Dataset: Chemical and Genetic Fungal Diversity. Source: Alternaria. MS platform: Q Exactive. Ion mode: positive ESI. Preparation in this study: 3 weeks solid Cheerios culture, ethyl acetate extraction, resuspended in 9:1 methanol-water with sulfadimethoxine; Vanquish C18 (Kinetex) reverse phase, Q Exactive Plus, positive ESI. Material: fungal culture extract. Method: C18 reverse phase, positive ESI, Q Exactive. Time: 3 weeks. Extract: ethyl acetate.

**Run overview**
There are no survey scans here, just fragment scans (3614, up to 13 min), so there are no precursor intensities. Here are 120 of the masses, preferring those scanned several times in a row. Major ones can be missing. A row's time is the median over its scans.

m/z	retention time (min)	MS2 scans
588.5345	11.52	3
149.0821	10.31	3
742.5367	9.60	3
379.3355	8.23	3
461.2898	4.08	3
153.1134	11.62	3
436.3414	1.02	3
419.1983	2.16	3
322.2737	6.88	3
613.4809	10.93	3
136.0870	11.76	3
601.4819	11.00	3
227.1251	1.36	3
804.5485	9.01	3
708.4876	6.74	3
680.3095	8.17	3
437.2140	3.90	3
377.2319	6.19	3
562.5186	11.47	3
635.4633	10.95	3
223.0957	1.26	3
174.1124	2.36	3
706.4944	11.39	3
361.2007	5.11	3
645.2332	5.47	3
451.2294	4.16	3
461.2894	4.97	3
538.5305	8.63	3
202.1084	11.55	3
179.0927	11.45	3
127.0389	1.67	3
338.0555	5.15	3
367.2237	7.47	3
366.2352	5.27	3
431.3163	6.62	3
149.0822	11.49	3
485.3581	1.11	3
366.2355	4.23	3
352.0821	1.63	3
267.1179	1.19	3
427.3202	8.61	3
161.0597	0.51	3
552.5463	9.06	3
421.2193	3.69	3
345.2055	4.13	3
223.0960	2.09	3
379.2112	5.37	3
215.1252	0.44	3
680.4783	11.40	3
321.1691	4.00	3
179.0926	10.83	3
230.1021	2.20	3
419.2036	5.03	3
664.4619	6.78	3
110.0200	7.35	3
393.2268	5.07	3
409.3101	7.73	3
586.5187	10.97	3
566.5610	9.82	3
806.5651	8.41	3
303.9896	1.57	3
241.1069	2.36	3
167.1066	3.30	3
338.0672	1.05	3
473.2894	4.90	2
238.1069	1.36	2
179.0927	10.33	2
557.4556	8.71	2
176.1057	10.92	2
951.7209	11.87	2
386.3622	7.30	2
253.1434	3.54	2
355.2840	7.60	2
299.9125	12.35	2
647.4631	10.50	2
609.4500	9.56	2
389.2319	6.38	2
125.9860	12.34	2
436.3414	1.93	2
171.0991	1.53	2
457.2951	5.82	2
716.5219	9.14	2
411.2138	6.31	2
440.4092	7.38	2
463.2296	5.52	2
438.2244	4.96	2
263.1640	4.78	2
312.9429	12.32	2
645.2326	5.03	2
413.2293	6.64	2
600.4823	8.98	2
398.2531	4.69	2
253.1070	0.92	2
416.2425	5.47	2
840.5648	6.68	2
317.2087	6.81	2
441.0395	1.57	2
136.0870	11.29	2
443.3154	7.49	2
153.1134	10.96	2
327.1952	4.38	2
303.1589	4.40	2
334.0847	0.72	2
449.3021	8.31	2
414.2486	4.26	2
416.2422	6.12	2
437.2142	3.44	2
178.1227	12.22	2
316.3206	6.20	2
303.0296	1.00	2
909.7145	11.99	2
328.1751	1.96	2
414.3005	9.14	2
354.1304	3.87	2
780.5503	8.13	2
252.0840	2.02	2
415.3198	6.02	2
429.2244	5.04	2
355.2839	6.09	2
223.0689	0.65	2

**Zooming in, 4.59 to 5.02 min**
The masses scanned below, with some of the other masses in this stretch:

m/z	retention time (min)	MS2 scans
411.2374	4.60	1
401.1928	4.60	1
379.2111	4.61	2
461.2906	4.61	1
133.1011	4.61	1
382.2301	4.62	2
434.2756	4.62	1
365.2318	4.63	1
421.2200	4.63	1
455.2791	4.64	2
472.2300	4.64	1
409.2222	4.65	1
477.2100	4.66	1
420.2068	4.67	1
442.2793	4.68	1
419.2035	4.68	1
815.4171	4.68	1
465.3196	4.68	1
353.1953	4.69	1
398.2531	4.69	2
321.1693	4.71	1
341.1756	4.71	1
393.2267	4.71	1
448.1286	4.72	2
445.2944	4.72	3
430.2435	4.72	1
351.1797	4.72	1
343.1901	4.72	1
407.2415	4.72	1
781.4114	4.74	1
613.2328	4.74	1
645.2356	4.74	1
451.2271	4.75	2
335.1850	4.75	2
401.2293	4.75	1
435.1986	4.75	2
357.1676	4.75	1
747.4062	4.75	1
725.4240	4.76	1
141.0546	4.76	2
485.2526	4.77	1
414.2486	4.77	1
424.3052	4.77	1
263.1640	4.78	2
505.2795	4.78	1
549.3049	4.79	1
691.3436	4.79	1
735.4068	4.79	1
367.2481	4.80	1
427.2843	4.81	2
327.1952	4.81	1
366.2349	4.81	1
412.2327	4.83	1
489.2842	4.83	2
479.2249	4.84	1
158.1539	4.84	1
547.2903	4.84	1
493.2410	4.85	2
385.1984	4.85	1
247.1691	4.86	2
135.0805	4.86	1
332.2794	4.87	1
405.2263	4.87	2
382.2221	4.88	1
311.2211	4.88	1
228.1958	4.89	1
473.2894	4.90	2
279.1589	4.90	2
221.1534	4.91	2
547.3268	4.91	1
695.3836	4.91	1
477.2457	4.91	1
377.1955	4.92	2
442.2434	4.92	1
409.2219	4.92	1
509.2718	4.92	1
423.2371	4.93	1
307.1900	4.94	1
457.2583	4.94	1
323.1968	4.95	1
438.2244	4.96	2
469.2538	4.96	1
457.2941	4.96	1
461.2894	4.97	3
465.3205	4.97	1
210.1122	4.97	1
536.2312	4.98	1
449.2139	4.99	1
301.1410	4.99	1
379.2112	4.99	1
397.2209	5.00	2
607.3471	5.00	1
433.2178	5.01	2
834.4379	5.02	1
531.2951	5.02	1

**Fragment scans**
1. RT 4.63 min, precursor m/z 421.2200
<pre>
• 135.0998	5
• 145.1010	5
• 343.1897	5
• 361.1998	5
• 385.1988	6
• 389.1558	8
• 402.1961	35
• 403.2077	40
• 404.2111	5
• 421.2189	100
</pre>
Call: Likely formula C21H34O7 ([M+Na]+, ion C21H34NaO7+).
Peak formulas, by exact mass:
  145.1010: C11H13+
  343.1897: C21H27O4+
  361.1998: C21H29O5+
  403.2077: C21H32NaO6+ loss of H2O
  421.2189: C21H34NaO7+ (precursor)

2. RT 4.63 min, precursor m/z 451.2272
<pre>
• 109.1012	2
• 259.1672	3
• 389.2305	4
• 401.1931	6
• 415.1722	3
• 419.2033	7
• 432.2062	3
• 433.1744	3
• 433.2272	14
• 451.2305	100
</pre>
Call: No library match. No confident formula. Fragments with one fitting formula: 109.1012 C8H13+.

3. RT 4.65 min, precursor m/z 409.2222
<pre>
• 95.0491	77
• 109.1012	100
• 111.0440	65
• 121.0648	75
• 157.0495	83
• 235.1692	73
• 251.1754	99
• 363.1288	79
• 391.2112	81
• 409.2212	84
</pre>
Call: Likely formula C22H32O7 ([M+H]+, ion C22H33O7+).
Peak formulas, by exact mass:
  95.0491: C6H7O+
  109.1012: C8H13+
  111.0440: C6H7O2+
  121.0648: C8H9O+
  157.0495: C7H9O4+
  235.1692: C15H23O2+ loss of C7H10O5
  391.2112: C22H31O6+ loss of H2O
  409.2212: C22H33O7+ (precursor)

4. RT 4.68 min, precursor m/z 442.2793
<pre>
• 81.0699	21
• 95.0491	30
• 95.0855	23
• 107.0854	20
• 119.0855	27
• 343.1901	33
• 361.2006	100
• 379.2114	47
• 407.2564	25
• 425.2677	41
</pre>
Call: Likely formula C23H36O7 ([M+NH4]+, ion C23H40NO7+).
Peak formulas, by exact mass:
  81.0699: C6H9+
  95.0491: C6H7O+
  95.0855: C7H11+
  107.0854: C8H11+
  119.0855: C9H11+
  343.1901: C21H27O4+
  361.2006: C21H29O5+
  379.2114: C21H31O6+

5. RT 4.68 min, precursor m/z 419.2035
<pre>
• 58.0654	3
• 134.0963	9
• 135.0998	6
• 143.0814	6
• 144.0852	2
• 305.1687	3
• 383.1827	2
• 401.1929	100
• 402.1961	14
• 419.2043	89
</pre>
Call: Likely formula C21H32O7 ([M+Na]+, ion C21H32NaO7+).
Peak formulas, by exact mass:
  401.1929: C21H30NaO6+ loss of H2O
  419.2043: C21H32NaO7+ (precursor)

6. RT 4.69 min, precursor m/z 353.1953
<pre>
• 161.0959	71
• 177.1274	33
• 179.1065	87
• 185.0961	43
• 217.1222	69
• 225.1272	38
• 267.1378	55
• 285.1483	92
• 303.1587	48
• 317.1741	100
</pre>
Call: Composition C19H29O6+; not identified further.
Peak formulas, by exact mass:
  161.0959: C11H13O+ loss of C8H16O5
  177.1274: C12H17O+ loss of C7H12O5
  179.1065: C11H15O2+ loss of C8H14O4
  185.0961: C13H13O+
  217.1222: C14H17O2+ loss of C5H12O4
  225.1272: C16H17O+
  267.1378: C18H19O2+
  285.1483: C18H21O3+
  303.1587: C18H23O4+
  317.1741: C19H25O4+ loss of 2 H2O

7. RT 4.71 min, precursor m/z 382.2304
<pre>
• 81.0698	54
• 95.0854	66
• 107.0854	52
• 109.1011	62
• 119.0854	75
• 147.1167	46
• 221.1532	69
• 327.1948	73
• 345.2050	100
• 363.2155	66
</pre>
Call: Likely formula C21H32O6 ([M+H]+, ion C21H33O6+). What was isolated is the M+1 isotope of that ion.

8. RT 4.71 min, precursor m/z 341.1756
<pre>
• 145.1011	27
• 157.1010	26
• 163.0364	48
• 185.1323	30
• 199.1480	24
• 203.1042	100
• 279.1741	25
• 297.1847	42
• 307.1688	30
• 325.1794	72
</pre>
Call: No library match. No confident formula. Fragments with one fitting formula: 157.1010 C12H13+, 145.1011 C11H13+.

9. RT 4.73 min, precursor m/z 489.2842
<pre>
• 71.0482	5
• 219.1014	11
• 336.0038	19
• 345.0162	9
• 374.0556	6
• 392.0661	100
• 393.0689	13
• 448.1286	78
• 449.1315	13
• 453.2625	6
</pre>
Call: Tentative composition C28H41O7+. This scan alone may not settle the call. Much of the strong signal is not assigned to this ion.

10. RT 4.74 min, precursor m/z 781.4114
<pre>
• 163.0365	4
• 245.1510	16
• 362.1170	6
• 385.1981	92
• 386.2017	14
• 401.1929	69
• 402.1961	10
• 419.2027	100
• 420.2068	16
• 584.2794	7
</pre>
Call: Tentative composition C42H62NaO12+.
Peak formulas, by exact mass:
  163.0365: C7H8NaO3+
  245.1510: C14H22NaO2+
  385.1981: C21H30NaO5+
  401.1929: C21H30NaO6+
  419.2027: C21H32NaO7+

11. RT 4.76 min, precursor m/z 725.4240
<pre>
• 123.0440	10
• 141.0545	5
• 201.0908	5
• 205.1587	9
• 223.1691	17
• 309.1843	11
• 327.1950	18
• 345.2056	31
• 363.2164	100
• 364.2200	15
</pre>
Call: Composition C42H61O10+; not identified further.
Peak formulas, by exact mass:
  123.0440: C7H7O2+
  141.0545: C7H9O3+
  201.0908: C13H13O2+
  205.1587: C14H21O+
  223.1691: C14H23O2+
  309.1843: C21H25O2+
  327.1950: C21H27O3+
  345.2056: C21H29O4+
  363.2164: C21H31O5+

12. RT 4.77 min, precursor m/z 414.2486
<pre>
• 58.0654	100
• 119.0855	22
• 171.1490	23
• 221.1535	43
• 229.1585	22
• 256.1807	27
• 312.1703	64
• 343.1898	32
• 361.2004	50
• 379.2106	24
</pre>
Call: Composition C21H36NO7+; not identified further.
Peak formulas, by exact mass:
  119.0855: C9H11+
  221.1535: C14H21O2+ loss of C7H15NO5
  343.1898: C21H27O4+
  361.2004: C21H29O5+ loss of 2 H2O + NH3
  379.2106: C21H31O6+ loss of H2O + NH3

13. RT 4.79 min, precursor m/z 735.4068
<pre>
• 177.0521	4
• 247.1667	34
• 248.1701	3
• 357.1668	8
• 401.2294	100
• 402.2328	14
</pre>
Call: Likely formula C41H60O10 ([M+Na]+, ion C41H60NaO10+). This ion alone may not settle the call.
Peak formulas, by exact mass:
  177.0521: C8H10NaO3+
  247.1667: C14H24NaO2+
  357.1668: C19H26NaO5+
  401.2294: C22H34NaO5+

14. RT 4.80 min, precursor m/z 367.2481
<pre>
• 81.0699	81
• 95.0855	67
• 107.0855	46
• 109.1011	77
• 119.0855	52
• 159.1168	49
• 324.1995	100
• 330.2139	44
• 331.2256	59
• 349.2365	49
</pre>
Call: Composition C21H35O5+; not identified further.
Peak formulas, by exact mass:
  81.0699: C6H9+
  95.0855: C7H11+
  107.0855: C8H11+
  109.1011: C8H13+
  119.0855: C9H11+
  159.1168: C12H15+
  331.2256: C21H31O3+ loss of 2 H2O
  349.2365: C21H33O4+ loss of H2O

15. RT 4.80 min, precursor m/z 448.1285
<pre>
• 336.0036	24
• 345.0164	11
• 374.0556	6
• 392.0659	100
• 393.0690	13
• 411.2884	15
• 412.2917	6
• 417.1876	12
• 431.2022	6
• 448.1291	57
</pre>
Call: Reads as metal adduct ion.

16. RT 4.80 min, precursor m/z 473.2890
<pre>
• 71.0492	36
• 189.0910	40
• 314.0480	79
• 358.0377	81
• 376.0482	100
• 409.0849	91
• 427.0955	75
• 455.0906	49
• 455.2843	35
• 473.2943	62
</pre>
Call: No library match. No confident formula. Fragments with one fitting formula: 71.0492 C4H7O+.

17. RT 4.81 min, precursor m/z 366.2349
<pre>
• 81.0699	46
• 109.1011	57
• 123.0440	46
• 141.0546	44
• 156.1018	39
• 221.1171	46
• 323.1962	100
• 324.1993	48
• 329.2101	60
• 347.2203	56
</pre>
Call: Likely formula C21H32O5 ([M+H]+, ion C21H33O5+). What was isolated is the M+1 isotope of that ion.

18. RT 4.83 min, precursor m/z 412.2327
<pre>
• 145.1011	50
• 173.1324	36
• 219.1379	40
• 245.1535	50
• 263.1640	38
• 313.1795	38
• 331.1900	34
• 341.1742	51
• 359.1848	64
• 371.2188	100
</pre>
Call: Likely formula C21H30O7 ([M+NH4]+, ion C21H34NO7+).
Peak formulas, by exact mass:
  145.1011: C11H13+
  173.1324: C13H17+
  219.1379: C14H19O2+ loss of C7H15NO5
  245.1535: C16H21O2+ loss of C5H13NO5
  263.1640: C16H23O3+ loss of C5H11NO4
  313.1795: C20H25O3+
  331.1900: C20H27O4+
  341.1742: C21H25O4+
  359.1848: C21H27O5+ loss of 2 H2O + NH3

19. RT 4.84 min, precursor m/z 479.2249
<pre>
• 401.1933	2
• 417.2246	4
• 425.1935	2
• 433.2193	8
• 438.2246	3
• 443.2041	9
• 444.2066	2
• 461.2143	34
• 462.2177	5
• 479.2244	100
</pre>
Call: Likely formula C23H36O9 ([M+Na]+, ion C23H36NaO9+).
Peak formulas, by exact mass:
  401.1933: C21H30NaO6+ loss of C2H6O3
  417.2246: C22H34NaO6+ loss of CH2O3
  433.2193: C22H34NaO7+ loss of CH2O2
  461.2143: C23H34NaO8+ loss of H2O
  479.2244: C23H36NaO9+ (precursor)

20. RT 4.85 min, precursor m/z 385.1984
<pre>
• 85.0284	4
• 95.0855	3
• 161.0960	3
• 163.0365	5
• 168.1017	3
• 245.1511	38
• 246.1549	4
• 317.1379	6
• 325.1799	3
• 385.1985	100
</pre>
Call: Likely formula C21H30O5 ([M+Na]+, ion C21H30NaO5+).
Peak formulas, by exact mass:
  85.0284: C4H5O2+
  95.0855: C7H11+
  161.0960: C11H13O+
  163.0365: C7H8NaO3+
  245.1511: C14H22NaO2+ loss of C7H8O3
  325.1799: C21H25O3+
  385.1985: C21H30NaO5+ (precursor)

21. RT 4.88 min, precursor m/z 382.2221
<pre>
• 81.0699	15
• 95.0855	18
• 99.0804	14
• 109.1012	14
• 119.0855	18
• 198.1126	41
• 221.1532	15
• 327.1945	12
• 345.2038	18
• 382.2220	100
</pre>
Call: Tentative composition C20H32NO6+. This scan alone may not settle the call.
Peak formulas, by exact mass:
  81.0699: C6H9+
  95.0855: C7H11+
  99.0804: C6H11O+
  109.1012: C8H13+
  119.0855: C9H11+
  198.1126: C10H16NO3+ loss of C10H16O3
  221.1532: C14H21O2+ loss of C6H11NO4
  382.2220: C20H32NO6+ (precursor)

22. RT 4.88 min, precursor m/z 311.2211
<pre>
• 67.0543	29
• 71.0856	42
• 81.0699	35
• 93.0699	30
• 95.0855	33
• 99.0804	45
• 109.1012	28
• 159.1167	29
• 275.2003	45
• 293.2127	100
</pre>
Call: Composition C18H31O4+; not identified further.
Peak formulas, by exact mass:
  67.0543: C5H7+
  71.0856: C5H11+
  81.0699: C6H9+
  93.0699: C7H9+
  95.0855: C7H11+
  99.0804: C6H11O+
  109.1012: C8H13+
  159.1167: C12H15+
  275.2003: C18H27O2+ loss of 2 H2O

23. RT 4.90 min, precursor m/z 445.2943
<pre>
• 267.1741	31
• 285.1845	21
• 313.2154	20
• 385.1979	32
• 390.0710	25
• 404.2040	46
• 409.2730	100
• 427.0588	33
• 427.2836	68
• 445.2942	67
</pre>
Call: Likely formula C27H40O5 ([M+H]+, ion C27H41O5+).
Peak formulas, by exact mass:
  267.1741: C19H23O+ loss of C8H18O4
  285.1845: C19H25O2+ loss of C8H16O3
  313.2154: C21H29O2+ loss of C6H12O3
  409.2730: C27H37O3+ loss of 2 H2O
  427.2836: C27H39O4+ loss of H2O
  445.2942: C27H41O5+ (precursor)

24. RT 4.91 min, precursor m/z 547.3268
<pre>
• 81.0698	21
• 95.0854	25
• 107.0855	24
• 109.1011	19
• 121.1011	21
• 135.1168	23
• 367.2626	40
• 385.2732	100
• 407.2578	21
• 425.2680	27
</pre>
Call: Likely formula C31H46O8 ([M+H]+, ion C31H47O8+). This scan alone may not settle the call.
Peak formulas, by exact mass:
  81.0698: C6H9+
  95.0854: C7H11+
  107.0855: C8H11+
  109.1011: C8H13+
  135.1168: C10H15+
  367.2626: C25H35O2+ loss of C6H12O6
  385.2732: C25H37O3+ loss of C6H10O5
  425.2680: C27H37O4+ loss of C4H10O4

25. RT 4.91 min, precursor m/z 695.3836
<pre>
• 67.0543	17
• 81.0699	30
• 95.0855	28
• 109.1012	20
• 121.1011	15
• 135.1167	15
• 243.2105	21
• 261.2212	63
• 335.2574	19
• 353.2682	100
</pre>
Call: Tentative composition C33H59O15+.
Peak formulas, by exact mass:
  67.0543: C5H7+
  81.0699: C6H9+
  95.0855: C7H11+
  109.1012: C8H13+
  135.1167: C10H15+
  243.2105: C18H27+
  261.2212: C18H29O+
  335.2574: C21H35O3+
  353.2682: C21H37O4+

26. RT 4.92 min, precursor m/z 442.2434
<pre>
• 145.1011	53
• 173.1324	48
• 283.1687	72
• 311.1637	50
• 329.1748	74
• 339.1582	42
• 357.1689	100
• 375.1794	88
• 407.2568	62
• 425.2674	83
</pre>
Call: Likely formula C22H32O8 ([M+NH4]+, ion C22H36NO8+).
Peak formulas, by exact mass:
  145.1011: C11H13+
  173.1324: C13H17+
  283.1687: C19H23O2+
  311.1637: C20H23O3+
  329.1748: C20H25O4+
  339.1582: C21H23O4+
  357.1689: C21H25O5+
  375.1794: C21H27O6+
Ranked candidates for C22H32O8 [M+NH4]+:
  Phoxalone, COC1C(O)C(O)C2OC1(O)CCC(=O)OC(c1ccccc1)C(O)C(C)CC2C (0.21)
  none of these (0.79)

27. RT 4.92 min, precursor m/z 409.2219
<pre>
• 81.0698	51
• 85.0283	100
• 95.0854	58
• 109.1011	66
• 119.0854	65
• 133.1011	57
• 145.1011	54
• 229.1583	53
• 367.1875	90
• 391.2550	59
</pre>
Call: Likely formula C22H32O7 ([M+H]+, ion C22H33O7+).
Peak formulas, by exact mass:
  81.0698: C6H9+
  85.0283: C4H5O2+
  95.0854: C7H11+
  109.1011: C8H13+
  119.0854: C9H11+
  133.1011: C10H13+
  145.1011: C11H13+
  229.1583: C16H21O+ loss of C6H12O6

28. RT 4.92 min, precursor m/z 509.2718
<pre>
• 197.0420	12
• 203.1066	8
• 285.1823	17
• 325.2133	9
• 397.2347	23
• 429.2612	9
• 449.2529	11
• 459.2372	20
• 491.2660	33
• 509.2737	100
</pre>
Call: Likely formula C25H42O9 ([M+Na]+, ion C25H42NaO9+).
Peak formulas, by exact mass:
  197.0420: C7H10NaO5+
  203.1066: C13H15O2+
  285.1823: C17H26NaO2+
  325.2133: C20H30NaO2+ loss of C5H12O7
  429.2612: C24H38NaO5+ loss of CH4O4
  449.2529: C25H37O7+
  509.2737: C25H42NaO9+ (precursor)

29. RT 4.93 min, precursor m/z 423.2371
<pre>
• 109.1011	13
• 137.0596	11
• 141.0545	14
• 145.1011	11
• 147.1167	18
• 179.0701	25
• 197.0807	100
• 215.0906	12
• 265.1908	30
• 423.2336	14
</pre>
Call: Composition C23H35O7+; not identified further. This ion alone may not settle the call.
Peak formulas, by exact mass:
  109.1011: C8H13+
  137.0596: C8H9O2+
  141.0545: C7H9O3+
  145.1011: C11H13+
  147.1167: C11H15+
  179.0701: C10H11O3+
  197.0807: C10H13O4+
  215.0906: C10H15O5+
  423.2336: C23H35O7+ (precursor)

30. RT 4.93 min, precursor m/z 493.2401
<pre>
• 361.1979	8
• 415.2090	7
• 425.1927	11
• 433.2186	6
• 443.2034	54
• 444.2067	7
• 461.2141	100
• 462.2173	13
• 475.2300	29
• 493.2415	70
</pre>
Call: Likely formula C24H38O9 ([M+Na]+, ion C24H38NaO9+).
Peak formulas, by exact mass:
  361.1979: C19H30NaO5+ loss of C5H8O4
  415.2090: C22H32NaO6+ loss of C2H6O3
  433.2186: C22H34NaO7+ loss of C2H4O2
  461.2141: C23H34NaO8+ loss of CH4O
  475.2300: C24H36NaO8+ loss of H2O
  493.2415: C24H38NaO9+ (precursor)

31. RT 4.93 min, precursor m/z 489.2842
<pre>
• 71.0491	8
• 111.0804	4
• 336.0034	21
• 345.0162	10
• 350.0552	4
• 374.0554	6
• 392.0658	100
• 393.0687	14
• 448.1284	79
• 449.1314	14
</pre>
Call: Composition C28H41O7+; not identified further. This scan alone may not settle the call. Much of the strong signal is not assigned to this ion.

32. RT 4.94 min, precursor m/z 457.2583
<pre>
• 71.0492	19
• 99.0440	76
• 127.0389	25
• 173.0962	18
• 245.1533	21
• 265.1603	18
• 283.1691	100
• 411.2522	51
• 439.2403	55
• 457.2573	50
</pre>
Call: Tentative composition C27H37O6+. This ion alone may not settle the call.
Peak formulas, by exact mass:
  71.0492: C4H7O+
  99.0440: C5H7O2+
  127.0389: C6H7O3+
  173.0962: C12H13O+
  245.1533: C16H21O2+
  283.1691: C19H23O2+ loss of C8H14O4
  411.2522: C26H35O4+ loss of CH2O2
  457.2573: C27H37O6+ (precursor)

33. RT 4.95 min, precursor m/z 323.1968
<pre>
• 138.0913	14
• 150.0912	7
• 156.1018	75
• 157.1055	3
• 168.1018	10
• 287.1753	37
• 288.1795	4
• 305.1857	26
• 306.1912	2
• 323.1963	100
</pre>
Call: Tentative composition C17H27N2O4+.
Peak formulas, by exact mass:
  138.0913: C8H12NO+ loss of C9H15NO3
  150.0912: C9H12NO+ loss of C8H15NO3
  156.1018: C8H14NO2+ loss of C9H13NO2
  168.1018: C9H14NO2+ loss of C8H13NO2
  287.1753: C17H23N2O2+ loss of 2 H2O
  305.1857: C17H25N2O3+ loss of H2O
  323.1963: C17H27N2O4+ (precursor)

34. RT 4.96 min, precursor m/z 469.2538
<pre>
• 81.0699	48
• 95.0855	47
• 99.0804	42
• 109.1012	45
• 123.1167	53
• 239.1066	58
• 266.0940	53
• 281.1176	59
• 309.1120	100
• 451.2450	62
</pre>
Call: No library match. No confident formula. Fragments with one fitting formula: 123.1167 C9H15+, 109.1012 C8H13+, 99.0804 C6H11O+, 95.0855 C7H11+, 81.0699 C6H9+.

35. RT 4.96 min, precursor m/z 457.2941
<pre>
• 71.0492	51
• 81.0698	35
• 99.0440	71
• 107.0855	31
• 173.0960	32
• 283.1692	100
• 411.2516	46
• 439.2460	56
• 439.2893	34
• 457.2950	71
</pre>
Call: Tentative composition C28H41O5+.
Peak formulas, by exact mass:
  71.0492: C4H7O+
  81.0698: C6H9+
  99.0440: C5H7O2+
  107.0855: C8H11+
  173.0960: C12H13O+
  283.1692: C19H23O2+ loss of C9H18O3
  411.2516: C26H35O4+ loss of C2H6O
  457.2950: C28H41O5+ (precursor)

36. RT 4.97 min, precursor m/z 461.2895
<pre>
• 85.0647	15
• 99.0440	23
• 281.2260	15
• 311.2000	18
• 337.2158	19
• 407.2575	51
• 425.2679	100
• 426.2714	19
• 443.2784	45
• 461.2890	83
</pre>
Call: Tentative composition C27H41O6+. This scan alone may not settle the call.
Peak formulas, by exact mass:
  85.0647: C5H9O+
  99.0440: C5H7O2+
  281.2260: C21H29+ loss of C6H12O6
  311.2000: C21H27O2+ loss of C6H14O4
  407.2575: C27H35O3+ loss of 3 H2O
  425.2679: C27H37O4+ loss of 2 H2O
  443.2784: C27H39O5+ loss of H2O
  461.2890: C27H41O6+ (precursor)

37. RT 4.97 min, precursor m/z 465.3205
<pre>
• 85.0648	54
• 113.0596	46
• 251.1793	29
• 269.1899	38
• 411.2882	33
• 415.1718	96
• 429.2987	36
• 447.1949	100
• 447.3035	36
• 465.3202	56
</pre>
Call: Composition C27H45O6+; not identified further. This scan alone may not settle the call.

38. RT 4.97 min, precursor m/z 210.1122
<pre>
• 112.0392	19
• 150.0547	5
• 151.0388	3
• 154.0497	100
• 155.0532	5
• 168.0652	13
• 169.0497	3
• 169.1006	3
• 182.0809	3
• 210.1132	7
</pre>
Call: Likely formula C11H15NO3 ([M+H]+, ion C11H16NO3+).
Peak formulas, by exact mass:
  112.0392: C5H6NO2+ loss of C6H10O
  150.0547: C8H8NO2+ loss of C3H8O
  154.0497: C7H8NO3+ loss of C4H8
  168.0652: C8H10NO3+ loss of C3H6
  210.1132: C11H16NO3+ (precursor)

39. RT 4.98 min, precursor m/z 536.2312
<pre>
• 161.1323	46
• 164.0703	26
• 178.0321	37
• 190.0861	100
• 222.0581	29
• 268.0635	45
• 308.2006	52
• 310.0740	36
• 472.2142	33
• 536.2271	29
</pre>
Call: Tentative composition C27H38NO8S+.
Peak formulas, by exact mass:
  161.1323: C12H17+
  164.0703: C9H10NO2+
  178.0321: C9H8NOS+
  190.0861: C11H12NO2+
  222.0581: C11H12NO2S+
  268.0635: C12H14NO4S+
  308.2006: C21H26NO+
  310.0740: C14H16NO5S+
  472.2142: C26H34NO5S+ loss of CH2O2 + H2O
  536.2271: C27H38NO8S+ (precursor)

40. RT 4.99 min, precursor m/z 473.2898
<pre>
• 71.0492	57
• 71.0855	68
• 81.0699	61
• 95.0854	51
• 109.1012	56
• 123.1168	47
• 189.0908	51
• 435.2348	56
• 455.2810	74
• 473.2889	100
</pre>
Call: Tentative composition C28H41O6+.
Peak formulas, by exact mass:
  71.0492: C4H7O+
  71.0855: C5H11+
  81.0699: C6H9+
  95.0854: C7H11+
  109.1012: C8H13+
  123.1168: C9H15+
  189.0908: C12H13O2+
  473.2889: C28H41O6+ (precursor)

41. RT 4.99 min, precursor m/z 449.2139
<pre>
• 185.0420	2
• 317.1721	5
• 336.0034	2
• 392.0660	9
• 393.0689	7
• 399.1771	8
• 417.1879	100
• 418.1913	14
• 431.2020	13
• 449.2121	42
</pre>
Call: Likely formula C22H34O8 ([M+Na]+, ion C22H34NaO8+).
Peak formulas, by exact mass:
  317.1721: C17H26NaO4+ loss of C5H8O4
  417.1879: C21H30NaO7+ loss of CH4O
  449.2121: C22H34NaO8+ (precursor)

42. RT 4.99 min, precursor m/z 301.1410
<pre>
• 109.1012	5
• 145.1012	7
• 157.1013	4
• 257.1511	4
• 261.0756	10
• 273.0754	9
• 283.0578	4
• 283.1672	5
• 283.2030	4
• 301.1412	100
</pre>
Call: Likely formula C16H22O4 ([M+Na]+, ion C16H22NaO4+). This ion alone may not settle the call.
Peak formulas, by exact mass:
  109.1012: C8H13+ loss of C8H9NaO4
  145.1012: C11H13+ loss of C5H9NaO4
  157.1013: C12H13+ loss of C4H9NaO4
  257.1511: C15H22NaO2+ loss of CO2
  301.1412: C16H22NaO4+ (precursor)

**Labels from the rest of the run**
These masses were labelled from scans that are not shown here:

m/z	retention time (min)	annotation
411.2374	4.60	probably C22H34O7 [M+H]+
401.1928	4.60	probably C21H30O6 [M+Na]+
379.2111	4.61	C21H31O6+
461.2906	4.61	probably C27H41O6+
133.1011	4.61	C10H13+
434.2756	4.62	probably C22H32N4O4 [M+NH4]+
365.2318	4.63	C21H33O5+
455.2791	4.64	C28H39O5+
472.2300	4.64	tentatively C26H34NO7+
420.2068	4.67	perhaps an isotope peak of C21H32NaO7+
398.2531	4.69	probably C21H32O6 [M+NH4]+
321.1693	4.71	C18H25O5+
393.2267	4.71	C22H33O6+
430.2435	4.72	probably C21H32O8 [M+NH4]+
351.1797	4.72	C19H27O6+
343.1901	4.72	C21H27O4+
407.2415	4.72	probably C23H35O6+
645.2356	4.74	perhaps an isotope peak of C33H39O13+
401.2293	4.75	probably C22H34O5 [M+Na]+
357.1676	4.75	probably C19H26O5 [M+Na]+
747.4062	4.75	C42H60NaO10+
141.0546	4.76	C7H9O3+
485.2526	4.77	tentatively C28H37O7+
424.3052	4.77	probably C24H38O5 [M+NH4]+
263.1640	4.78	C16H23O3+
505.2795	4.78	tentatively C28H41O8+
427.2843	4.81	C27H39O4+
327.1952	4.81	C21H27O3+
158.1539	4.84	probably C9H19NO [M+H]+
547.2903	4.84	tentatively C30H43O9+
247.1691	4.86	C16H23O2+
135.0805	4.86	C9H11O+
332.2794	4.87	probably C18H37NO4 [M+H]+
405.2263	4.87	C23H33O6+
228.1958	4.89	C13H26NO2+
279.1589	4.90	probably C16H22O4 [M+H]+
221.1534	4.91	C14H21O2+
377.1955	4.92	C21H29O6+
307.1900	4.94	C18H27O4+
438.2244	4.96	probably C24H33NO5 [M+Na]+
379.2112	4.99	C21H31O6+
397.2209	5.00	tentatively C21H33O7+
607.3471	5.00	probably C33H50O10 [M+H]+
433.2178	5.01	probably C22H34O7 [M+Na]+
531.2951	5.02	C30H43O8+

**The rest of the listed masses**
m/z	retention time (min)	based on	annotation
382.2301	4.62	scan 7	perhaps an isotope peak of C21H33O6+
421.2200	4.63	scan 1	probably C21H34O7 [M+Na]+
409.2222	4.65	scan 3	probably C22H32O7 [M+H]+
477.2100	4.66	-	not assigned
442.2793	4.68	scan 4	probably C23H36O7 [M+NH4]+
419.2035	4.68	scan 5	probably C21H32O7 [M+Na]+
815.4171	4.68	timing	probably [2M+Na]+ of the molecule that gives 419.2035 (C21H32O7)
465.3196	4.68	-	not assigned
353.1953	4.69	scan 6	C19H29O6+
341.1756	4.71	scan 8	not assigned
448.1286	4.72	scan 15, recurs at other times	probably a metal adduct ion (perhaps background, or a peak's tail)
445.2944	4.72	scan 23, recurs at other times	probably C27H40O5 [M+H]+ (perhaps background, or a peak's tail)
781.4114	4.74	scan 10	tentatively C42H62NaO12+
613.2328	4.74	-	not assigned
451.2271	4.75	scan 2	not assigned
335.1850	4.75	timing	probably [M+H]+ of the molecule that gives 357.1676 (C19H26O5)
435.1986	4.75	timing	probably [M+Na]+ of the molecule that gives 430.2435 (C21H32O8)
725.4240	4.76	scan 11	C42H61O10+
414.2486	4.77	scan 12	C21H36NO7+
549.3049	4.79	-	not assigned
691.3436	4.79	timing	probably [2M+Na]+ of the molecule that gives 357.1676 (C19H26O5)
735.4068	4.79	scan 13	probably C41H60O10 [M+Na]+
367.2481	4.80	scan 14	C21H35O5+
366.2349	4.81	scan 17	perhaps an isotope peak of C21H33O5+
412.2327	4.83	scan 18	probably C21H30O7 [M+NH4]+
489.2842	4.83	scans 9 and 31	tentatively C28H41O7+ (the spectrum may be mixed)
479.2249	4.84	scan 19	probably C23H36O9 [M+Na]+
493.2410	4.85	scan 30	probably C24H38O9 [M+Na]+
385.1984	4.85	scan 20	probably C21H30O5 [M+Na]+
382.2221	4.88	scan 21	tentatively C20H32NO6+
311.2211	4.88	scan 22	C18H31O4+
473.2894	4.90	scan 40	tentatively C28H41O6+
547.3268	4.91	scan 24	probably C31H46O8 [M+H]+
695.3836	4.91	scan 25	tentatively C33H59O15+
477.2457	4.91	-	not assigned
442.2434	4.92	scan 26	probably C22H32O8 [M+NH4]+
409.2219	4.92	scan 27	probably C22H32O7 [M+H]+
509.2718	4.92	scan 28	probably C25H42O9 [M+Na]+
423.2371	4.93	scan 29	probably C23H35O7+
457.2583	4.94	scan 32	tentatively C27H37O6+
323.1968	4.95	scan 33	tentatively C17H27N2O4+
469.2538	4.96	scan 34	not assigned
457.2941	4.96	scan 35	tentatively C28H41O5+
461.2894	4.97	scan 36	tentatively C27H41O6+
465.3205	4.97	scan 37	probably C27H45O6+
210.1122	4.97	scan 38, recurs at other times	probably C11H15NO3 [M+H]+ (perhaps background, or a peak's tail)
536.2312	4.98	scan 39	tentatively C27H38NO8S+
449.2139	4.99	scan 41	probably C22H34O8 [M+Na]+
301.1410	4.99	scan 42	probably C16H22O4 [M+Na]+
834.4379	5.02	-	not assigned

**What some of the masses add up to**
- At 4.68 min, 2 masses probably come from one molecule, C21H32O7: 419.2035 [M+Na]+ and 815.4171 [2M+Na]+.
- At 4.72 min, 2 masses probably come from one molecule, C21H32O8: 430.2435 [M+NH4]+ and 435.1986 [M+Na]+.
- At 4.75 min, 3 masses probably come from one molecule, C19H26O5: 357.1676 [M+Na]+, 335.1850 [M+H]+ and 691.3436 [2M+Na]+.